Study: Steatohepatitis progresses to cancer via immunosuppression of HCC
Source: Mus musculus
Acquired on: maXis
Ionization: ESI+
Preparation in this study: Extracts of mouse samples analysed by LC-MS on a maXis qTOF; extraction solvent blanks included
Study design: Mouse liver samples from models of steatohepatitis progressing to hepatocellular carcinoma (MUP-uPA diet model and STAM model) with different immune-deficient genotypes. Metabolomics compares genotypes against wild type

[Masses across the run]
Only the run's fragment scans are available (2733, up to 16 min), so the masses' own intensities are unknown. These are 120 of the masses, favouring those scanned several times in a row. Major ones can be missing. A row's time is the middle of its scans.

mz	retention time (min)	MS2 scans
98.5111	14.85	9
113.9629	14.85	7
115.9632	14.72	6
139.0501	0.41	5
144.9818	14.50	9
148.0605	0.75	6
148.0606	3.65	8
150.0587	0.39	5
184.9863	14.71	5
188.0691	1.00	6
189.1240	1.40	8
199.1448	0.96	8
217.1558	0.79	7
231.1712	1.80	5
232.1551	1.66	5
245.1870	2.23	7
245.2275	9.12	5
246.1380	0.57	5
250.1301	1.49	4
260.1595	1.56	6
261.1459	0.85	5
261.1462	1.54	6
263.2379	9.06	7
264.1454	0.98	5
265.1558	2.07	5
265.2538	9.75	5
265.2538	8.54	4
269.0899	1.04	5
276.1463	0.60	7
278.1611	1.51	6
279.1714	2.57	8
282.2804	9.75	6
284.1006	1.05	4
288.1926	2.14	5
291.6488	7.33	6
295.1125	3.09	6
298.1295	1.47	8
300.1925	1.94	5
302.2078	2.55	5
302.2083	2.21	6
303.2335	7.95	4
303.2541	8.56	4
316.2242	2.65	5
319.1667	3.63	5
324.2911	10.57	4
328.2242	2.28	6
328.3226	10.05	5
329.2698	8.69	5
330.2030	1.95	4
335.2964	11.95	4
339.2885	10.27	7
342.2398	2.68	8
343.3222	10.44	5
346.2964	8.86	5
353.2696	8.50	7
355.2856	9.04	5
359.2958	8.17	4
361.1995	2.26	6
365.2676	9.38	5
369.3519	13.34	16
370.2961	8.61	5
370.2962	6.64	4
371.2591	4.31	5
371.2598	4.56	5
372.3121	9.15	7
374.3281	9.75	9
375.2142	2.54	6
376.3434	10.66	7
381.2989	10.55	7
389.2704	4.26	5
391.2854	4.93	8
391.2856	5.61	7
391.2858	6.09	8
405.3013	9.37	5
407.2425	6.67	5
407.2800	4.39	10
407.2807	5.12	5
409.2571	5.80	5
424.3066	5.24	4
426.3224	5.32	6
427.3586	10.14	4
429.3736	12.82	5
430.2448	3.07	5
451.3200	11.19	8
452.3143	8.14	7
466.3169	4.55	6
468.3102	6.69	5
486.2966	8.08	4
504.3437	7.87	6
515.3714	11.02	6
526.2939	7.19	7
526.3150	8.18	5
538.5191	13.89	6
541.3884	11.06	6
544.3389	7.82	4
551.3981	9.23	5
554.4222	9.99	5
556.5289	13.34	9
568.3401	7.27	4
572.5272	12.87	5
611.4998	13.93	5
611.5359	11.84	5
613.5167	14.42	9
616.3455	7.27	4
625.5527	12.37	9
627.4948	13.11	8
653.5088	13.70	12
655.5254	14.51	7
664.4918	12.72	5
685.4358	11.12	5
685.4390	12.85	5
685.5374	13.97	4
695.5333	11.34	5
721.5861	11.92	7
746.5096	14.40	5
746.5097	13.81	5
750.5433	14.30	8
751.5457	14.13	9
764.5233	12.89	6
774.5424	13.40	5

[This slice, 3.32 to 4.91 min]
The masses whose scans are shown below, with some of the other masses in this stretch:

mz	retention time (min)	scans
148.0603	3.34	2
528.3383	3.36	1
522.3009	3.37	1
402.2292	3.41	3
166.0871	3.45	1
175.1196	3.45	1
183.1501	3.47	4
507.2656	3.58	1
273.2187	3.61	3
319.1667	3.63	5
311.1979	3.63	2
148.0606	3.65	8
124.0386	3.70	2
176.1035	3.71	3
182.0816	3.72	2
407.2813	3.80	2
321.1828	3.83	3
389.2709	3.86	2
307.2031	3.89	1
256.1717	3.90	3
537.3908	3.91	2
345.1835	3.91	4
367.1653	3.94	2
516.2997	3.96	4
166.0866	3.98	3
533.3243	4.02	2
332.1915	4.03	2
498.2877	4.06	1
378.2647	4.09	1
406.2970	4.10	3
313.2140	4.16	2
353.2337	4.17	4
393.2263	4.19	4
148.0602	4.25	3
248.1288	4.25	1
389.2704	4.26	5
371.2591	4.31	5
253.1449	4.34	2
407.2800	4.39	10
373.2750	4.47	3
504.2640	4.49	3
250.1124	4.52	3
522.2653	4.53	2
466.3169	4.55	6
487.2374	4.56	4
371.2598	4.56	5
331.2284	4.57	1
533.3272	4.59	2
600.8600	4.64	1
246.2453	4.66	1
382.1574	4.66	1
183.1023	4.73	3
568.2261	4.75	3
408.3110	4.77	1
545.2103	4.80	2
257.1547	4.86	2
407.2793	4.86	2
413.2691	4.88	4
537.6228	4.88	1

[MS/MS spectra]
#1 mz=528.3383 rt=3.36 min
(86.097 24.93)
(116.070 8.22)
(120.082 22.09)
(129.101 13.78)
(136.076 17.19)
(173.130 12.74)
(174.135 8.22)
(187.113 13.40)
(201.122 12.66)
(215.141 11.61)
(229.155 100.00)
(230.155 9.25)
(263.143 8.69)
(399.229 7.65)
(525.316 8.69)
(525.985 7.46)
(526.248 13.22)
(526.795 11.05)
Low-mass fragments fit 116.070 C5H10NO2+, 86.097 C5H12N+. Commonly read as 86.097 (leucine or isoleucine immonium), though other structures fit. No formula scored well. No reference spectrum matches.

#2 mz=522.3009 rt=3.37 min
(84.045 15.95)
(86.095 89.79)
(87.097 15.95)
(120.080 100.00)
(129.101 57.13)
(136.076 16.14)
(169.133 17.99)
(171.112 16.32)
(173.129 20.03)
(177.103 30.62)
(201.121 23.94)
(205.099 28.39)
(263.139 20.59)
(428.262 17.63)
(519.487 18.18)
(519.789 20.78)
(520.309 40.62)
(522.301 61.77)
Low-mass fragments fit 136.076 C8H10NO+, 84.045 C4H6NO+. Commonly read as 136.076 (tyrosine immonium), 84.045 (glutamate or glutamine fragment), though other structures fit. No formula scored well. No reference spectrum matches.

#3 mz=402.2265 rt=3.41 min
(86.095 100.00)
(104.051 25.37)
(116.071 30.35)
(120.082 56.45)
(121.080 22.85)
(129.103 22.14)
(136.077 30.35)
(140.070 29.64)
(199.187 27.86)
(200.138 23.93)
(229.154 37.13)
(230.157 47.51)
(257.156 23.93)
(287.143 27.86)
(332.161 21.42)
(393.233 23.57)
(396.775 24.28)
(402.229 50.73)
Low-mass fragments fit 136.077 C8H10NO+, 120.082 C8H10N+, 116.071 C5H10NO2+. Commonly read as 136.077 (tyrosine immonium), 120.082 (phenylalanine immonium), though other structures fit. No formula scored well. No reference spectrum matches.

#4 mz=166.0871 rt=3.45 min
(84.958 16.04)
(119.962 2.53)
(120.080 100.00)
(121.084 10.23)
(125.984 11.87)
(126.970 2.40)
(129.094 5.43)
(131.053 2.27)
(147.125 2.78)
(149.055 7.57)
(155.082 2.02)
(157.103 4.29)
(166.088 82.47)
Losses from the precursor: CH2O2 to 120.080. Low-mass fragments fit 120.080 C8H10N+. Commonly read as 120.080 (phenylalanine immonium), though other structures fit. Candidate ion formulas, none certain: C9H12NO2+ 0.35. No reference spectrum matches.

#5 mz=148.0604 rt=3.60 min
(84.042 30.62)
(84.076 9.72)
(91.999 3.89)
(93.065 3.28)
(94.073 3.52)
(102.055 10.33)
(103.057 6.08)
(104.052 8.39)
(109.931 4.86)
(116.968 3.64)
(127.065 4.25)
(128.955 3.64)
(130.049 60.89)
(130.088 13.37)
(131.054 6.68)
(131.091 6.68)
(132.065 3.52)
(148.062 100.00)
Losses from the precursor: H2O to 130.049, CH2O2 to 102.055. Low-mass fragments fit 132.065 C5H10NO3+, 130.049 C5H8NO3+, 102.055 C4H8NO2+. No formula scored well. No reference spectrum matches.

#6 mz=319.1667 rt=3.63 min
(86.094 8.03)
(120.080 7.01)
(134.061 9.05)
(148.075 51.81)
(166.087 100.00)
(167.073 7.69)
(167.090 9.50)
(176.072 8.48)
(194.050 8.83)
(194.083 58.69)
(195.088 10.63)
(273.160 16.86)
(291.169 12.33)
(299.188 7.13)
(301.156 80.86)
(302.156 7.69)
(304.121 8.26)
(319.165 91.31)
Likely formula C17H22N2O4 ([M+H]+, ion C17H23N2O4+).
Assigned peaks:
  319.165 = C17H23N2O4+ precursor
  301.156 = C17H21N2O3+ (H2O lost)
  291.169 = C16H23N2O3+ (CO lost)
  273.160 = C16H21N2O2+ (CH2O2 lost)
  166.087 = C9H12NO2+
  148.075 = C9H10NO+
  134.061 = C8H8NO+
  120.080 = C8H10N+

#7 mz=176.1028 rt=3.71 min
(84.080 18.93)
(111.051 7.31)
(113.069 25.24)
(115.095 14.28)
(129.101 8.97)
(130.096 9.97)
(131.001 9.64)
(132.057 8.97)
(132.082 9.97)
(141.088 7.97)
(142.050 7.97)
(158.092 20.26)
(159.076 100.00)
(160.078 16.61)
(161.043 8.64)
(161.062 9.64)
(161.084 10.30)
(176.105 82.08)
Losses from the precursor: NH3 to 159.076, H2O to 158.092. Candidate ion formulas, none certain: C6H14N3O3+ 0.91. Top candidate: [M+H]+ of C6H13N3O3. Assuming C6H14N3O3+: assigned ions: 159.076 C6H11N2O3+, 158.092 C6H12N3O2+, 130.096 C5H12N3O+, 84.080 C5H10N+. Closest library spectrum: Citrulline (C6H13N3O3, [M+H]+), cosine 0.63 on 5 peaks; too weak to name it.

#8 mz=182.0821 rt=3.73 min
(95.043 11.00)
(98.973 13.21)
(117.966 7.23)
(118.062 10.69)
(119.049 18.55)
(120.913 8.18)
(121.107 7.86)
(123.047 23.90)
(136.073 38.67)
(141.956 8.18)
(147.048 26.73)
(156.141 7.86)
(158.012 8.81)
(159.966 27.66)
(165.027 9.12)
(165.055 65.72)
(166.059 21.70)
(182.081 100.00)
The ion is C9H12NO3+.

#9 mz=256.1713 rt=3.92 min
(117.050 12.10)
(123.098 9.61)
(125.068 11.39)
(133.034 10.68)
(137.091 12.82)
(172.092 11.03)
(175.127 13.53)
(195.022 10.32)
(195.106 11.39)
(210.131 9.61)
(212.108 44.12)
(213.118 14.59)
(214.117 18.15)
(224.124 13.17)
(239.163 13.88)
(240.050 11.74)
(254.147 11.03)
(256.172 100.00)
No formula scored well. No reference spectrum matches.

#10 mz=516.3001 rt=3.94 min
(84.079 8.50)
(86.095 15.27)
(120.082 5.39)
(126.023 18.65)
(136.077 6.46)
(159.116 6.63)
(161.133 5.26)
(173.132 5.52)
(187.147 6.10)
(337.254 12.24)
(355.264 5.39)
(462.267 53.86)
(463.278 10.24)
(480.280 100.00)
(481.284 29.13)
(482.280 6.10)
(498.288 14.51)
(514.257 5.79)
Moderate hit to taurohyocholic acid, C(=O)(CCC(C)C1CCC2C3C(O)C(O)C4CC(O)CCC4(C)C3CCC12C)NCCS(=O)(=O)O; C26H45NO7S as [M+H]+. The formula is firmer than the structure.
Assigned peaks:
  498.288 = C26H44NO6S+ (H2O lost)
  480.280 = C26H42NO5S+ (2 H2O lost)
  462.267 = C26H40NO4S+ (3 H2O lost)
  126.023 = C2H8NO3S+

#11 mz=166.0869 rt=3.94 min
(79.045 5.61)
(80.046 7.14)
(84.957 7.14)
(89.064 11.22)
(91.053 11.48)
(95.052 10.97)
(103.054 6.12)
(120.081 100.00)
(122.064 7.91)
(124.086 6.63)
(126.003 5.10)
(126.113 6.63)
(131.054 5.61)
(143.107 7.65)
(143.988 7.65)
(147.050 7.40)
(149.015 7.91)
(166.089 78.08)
Losses from the precursor: CH2O2 to 120.081, C2H5NO2 to 91.053. Candidate ion formulas, none certain: C9H12NO2+ 0.50. Top candidate: [M+H]+ of C9H11NO2. Assuming C9H12NO2+: assigned ions: 120.081 C8H10N+, 103.054 C8H7+, 91.053 C7H7+. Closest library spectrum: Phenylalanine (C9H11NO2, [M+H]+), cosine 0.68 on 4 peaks; too weak to name it.

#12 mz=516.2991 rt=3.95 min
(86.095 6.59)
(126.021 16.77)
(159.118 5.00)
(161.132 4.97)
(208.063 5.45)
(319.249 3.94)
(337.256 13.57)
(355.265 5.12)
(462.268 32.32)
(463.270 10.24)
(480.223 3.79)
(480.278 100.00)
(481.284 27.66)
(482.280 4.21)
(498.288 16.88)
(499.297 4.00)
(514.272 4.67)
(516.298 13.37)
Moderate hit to taurohyocholic acid, CC(CCC(=O)NCCS(=O)(=O)O)C1CCC2C3C(O)C(O)C4CC(O)CCC4(C)C3CCC12C; C26H45NO7S as [M+H]+. The formula is firmer than the structure.
Assigned peaks:
  516.298 = C26H46NO7S+ precursor
  498.288 = C26H44NO6S+ (H2O lost)
  481.284 = C26H43NO5S+•
  480.278 = C26H42NO5S+ (2 H2O lost)
  462.268 = C26H40NO4S+ (3 H2O lost)
  126.021 = C2H8NO3S+

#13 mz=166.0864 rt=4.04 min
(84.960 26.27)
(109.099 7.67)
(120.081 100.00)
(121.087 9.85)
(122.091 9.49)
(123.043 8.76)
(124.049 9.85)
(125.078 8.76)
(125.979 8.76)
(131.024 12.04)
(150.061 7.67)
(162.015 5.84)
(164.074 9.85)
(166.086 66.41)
Likely formula C9H11NO2 ([M+H]+, ion C9H12NO2+).
Candidates for C9H11NO2 [M+H]+, with the chance of each:
  15% Phenylalanine, NC(Cc1ccccc1)C(=O)O
  85% other
Assigned peaks:
  166.086 = C9H12NO2+ precursor
  123.043 = C7H7O2+ (C2H5N lost)
  120.081 = C8H10N+ (CH2O2 lost)

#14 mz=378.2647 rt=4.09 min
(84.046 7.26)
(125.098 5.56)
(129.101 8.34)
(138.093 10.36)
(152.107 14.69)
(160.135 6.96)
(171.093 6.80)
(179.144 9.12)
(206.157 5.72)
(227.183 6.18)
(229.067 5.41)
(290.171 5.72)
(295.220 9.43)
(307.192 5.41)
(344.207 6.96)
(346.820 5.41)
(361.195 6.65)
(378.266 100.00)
The ion is C22H36NO4+.

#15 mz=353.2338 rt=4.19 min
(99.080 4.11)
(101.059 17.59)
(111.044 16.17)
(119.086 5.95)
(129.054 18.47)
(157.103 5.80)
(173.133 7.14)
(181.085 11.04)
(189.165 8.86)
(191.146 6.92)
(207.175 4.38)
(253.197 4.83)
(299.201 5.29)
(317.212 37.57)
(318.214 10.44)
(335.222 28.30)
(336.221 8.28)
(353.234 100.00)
The ion is C20H33O5+.
Assigned peaks:
  353.234 = C20H33O5+ precursor
  335.222 = C20H31O4+ (H2O lost)
  317.212 = C20H29O3+ (2 H2O lost)
  299.201 = C20H27O2+ (3 H2O lost)
  207.175 = C14H23O+
  189.165 = C14H21+
  181.085 = C10H13O3+
  173.133 = C13H17+
  129.054 = C6H9O3+
  119.086 = C9H11+
  111.044 = C6H7O2+
  101.059 = C5H9O2+
  99.080 = C6H11O+

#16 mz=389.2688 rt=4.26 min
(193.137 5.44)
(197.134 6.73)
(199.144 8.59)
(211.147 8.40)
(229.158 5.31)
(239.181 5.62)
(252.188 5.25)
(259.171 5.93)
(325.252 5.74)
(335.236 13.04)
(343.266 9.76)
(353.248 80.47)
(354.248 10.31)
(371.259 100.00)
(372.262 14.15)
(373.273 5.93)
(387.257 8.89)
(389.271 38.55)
The ion is C24H37O4+.
Assigned peaks:
  389.271 = C24H37O4+ precursor
  371.259 = C24H35O3+ (H2O lost)
  353.248 = C24H33O2+ (2 H2O lost)
  335.236 = C24H31O+ (3 H2O lost)
  325.252 = C23H33O+ (CH2O2 + H2O lost)
  239.181 = C18H23+
  229.158 = C16H21O+
  211.147 = C16H19+

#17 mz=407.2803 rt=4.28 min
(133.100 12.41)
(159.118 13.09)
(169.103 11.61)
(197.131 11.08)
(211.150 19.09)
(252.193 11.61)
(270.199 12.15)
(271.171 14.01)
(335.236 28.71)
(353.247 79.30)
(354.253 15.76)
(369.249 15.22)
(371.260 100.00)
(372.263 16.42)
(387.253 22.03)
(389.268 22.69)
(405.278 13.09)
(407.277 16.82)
The ion is C24H39O5+. Likely class: Steroids and steroid derivatives.
Assigned peaks:
  407.277 = C24H39O5+ precursor
  389.268 = C24H37O4+ (H2O lost)
  371.260 = C24H35O3+ (2 H2O lost)
  353.247 = C24H33O2+ (3 H2O lost)
  335.236 = C24H31O+
  270.199 = C19H26O+•
  197.131 = C15H17+
  133.100 = C10H13+

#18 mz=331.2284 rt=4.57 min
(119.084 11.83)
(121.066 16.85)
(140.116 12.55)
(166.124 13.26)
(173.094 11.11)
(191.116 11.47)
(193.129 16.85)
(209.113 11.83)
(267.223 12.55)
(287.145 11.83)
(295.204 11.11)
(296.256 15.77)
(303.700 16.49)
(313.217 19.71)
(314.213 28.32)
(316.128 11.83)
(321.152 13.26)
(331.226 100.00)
Ion formula probably C21H31O3+. Much of the strong signal is not assigned to this ion.

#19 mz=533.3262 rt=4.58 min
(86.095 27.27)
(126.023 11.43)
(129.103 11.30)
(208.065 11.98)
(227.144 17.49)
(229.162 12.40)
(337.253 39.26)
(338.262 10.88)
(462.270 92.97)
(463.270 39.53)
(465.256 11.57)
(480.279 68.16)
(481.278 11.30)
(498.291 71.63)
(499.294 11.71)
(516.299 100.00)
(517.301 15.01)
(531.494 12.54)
Tentatively Taurocholic acid, CC(CCC(=O)NCCS(=O)(=O)O)C1CCC2C3C(O)CC4CC(O)CCC4(C)C3CC(O)C12C or a related isomer (C26H45NO7S, [M+NH4]+).
Candidates for C26H45NO7S [M+NH4]+, with the chance of each:
  20% Taurocholic acid, CC(CCC(=O)NCCS(=O)(=O)O)C1CCC2C3C(O)CC4CC(O)CCC4(C)C3CC(O)C12C
  3% CC(CCC(=O)NCCS(=O)(=O)O)C1CCC2C3C(O)CC4CC(O)CCC4(C)C3(O)CCC12C
  77% other
Assigned peaks:
  516.299 = C26H46NO7S+ (NH3 lost)
  498.291 = C26H44NO6S+ (H2O + NH3 lost)
  480.279 = C26H42NO5S+ (2 H2O + NH3 lost)
  465.256 = C25H39NO5S+•
  463.270 = C23H43O7S+ (C3H6N2 lost)
  462.270 = C26H40NO4S+
  229.162 = C13H25OS+
  227.144 = C16H19O+
  208.065 = C10H12N2OS+•
  129.103 = C6H13N2O+
  126.023 = C5H6N2S+•
  86.095 = C5H12N+

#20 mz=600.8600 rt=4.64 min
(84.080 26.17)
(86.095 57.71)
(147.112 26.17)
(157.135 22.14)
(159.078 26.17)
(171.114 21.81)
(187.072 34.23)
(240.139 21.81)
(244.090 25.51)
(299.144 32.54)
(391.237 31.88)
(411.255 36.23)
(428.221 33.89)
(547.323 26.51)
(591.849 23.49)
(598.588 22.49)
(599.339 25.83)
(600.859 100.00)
Low-mass fragments fit 147.112 C6H15N2O2+, 86.095 C5H12N+, 84.080 C5H10N+. Commonly read as 86.095 (leucine or isoleucine immonium), 84.080 (lysine or pipecolate immonium), though other structures fit. No formula scored well. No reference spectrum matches.

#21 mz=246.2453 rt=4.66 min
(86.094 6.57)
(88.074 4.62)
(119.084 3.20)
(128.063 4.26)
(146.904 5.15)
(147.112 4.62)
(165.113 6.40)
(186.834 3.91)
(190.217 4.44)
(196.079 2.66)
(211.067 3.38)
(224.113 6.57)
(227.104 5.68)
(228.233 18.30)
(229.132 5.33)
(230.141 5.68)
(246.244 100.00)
Ion formula probably C14H32NO2+. A better scan would help confirm this.

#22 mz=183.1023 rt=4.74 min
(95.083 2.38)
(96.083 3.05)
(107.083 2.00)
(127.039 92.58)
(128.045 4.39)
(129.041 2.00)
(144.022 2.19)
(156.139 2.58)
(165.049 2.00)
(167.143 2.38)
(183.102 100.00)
Likely formula C10H14O3 ([M+H]+, ion C10H15O3+). A better scan would help confirm this.
Assigned peaks:
  183.102 = C10H15O3+ precursor
  127.039 = C6H7O3+ (C4H8 lost)

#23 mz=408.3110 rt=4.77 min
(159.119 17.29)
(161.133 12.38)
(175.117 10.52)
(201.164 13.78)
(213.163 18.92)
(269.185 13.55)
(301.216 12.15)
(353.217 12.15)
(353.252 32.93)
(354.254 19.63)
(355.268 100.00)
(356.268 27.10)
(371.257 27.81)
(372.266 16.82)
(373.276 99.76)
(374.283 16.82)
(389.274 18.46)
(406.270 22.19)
The ion is C24H42NO4+. Much of the strong signal is not assigned to this ion.

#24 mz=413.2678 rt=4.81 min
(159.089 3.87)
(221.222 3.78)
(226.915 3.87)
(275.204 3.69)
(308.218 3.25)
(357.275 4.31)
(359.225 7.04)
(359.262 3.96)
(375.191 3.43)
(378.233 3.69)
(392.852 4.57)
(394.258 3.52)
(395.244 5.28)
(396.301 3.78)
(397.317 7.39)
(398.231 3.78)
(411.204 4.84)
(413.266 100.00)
Ion formula probably C24H38NaO4+. A better scan would help confirm this.

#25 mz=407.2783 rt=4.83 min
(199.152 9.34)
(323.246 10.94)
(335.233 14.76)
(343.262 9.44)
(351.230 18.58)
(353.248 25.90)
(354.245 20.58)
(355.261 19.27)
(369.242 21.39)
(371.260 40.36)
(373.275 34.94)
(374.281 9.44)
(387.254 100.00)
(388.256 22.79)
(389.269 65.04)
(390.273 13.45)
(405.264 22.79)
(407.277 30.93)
The ion is C24H39O5+.

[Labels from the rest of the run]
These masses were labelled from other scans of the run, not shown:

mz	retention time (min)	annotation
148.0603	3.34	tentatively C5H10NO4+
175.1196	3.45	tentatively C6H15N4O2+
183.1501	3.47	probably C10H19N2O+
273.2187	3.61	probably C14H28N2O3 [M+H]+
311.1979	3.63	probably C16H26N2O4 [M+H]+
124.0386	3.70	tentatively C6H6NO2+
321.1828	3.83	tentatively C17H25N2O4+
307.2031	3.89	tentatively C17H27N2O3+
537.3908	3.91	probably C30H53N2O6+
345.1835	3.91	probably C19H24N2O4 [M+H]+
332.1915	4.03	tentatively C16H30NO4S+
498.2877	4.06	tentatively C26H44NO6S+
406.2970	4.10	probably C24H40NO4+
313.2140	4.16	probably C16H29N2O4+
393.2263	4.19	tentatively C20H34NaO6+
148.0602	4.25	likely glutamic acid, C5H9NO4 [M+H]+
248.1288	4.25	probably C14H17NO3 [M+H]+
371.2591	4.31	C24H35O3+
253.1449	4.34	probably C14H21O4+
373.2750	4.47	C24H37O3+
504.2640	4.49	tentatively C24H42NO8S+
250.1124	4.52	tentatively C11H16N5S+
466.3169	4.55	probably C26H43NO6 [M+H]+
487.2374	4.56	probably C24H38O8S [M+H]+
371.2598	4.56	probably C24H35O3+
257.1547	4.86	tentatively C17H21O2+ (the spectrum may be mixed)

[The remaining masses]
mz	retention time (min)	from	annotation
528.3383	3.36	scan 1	unassigned
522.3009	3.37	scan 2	unassigned
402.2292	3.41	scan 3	unassigned
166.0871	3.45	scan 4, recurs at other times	unassigned (perhaps background, or a peak's tail)
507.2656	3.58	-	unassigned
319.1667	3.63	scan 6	probably C17H22N2O4 [M+H]+
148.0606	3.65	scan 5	unassigned
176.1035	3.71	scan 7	unassigned
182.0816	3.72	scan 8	probably C9H12NO3+
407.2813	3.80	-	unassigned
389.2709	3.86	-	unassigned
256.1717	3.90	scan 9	unassigned
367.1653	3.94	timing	probably [M+Na]+ of the molecule that gives 345.1835 (C19H24N2O4)
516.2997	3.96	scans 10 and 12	tentatively taurohyocholic acid or an isomer, C26H45NO7S [M+H]+
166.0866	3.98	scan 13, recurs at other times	probably C9H11NO2 [M+H]+ (perhaps background, or a peak's tail)
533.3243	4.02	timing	probably [M+NH4]+ of the molecule that gives 516.2997 (tentatively taurohyocholic acid or an isomer)
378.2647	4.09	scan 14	probably C22H36NO4+
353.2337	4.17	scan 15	C20H33O5+
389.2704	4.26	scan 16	C24H37O4+
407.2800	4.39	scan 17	C24H39O5+
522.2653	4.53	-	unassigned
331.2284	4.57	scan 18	tentatively C21H31O3+ (the spectrum may be mixed)
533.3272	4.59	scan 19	tentatively Taurocholic acid or an isomer, C26H45NO7S [M+NH4]+
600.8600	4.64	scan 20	unassigned
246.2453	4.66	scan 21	tentatively C14H32NO2+
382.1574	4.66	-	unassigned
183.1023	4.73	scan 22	probably C10H14O3 [M+H]+
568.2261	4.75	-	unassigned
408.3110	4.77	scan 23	probably C24H42NO4+ (the spectrum may be mixed)
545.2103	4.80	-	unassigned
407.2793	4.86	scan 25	probably C24H39O5+
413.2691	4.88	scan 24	tentatively C24H38NaO4+
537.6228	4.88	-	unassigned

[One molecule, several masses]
- At 3.91 min, 2 masses probably come from one molecule, C19H24N2O4: 345.1835 [M+H]+ and 367.1653 [M+Na]+.
- At 3.96 min, 2 masses probably come from one molecule, tentatively taurohyocholic acid or an isomer (C26H45NO7S): 516.2997 [M+H]+ and 533.3243 [M+NH4]+.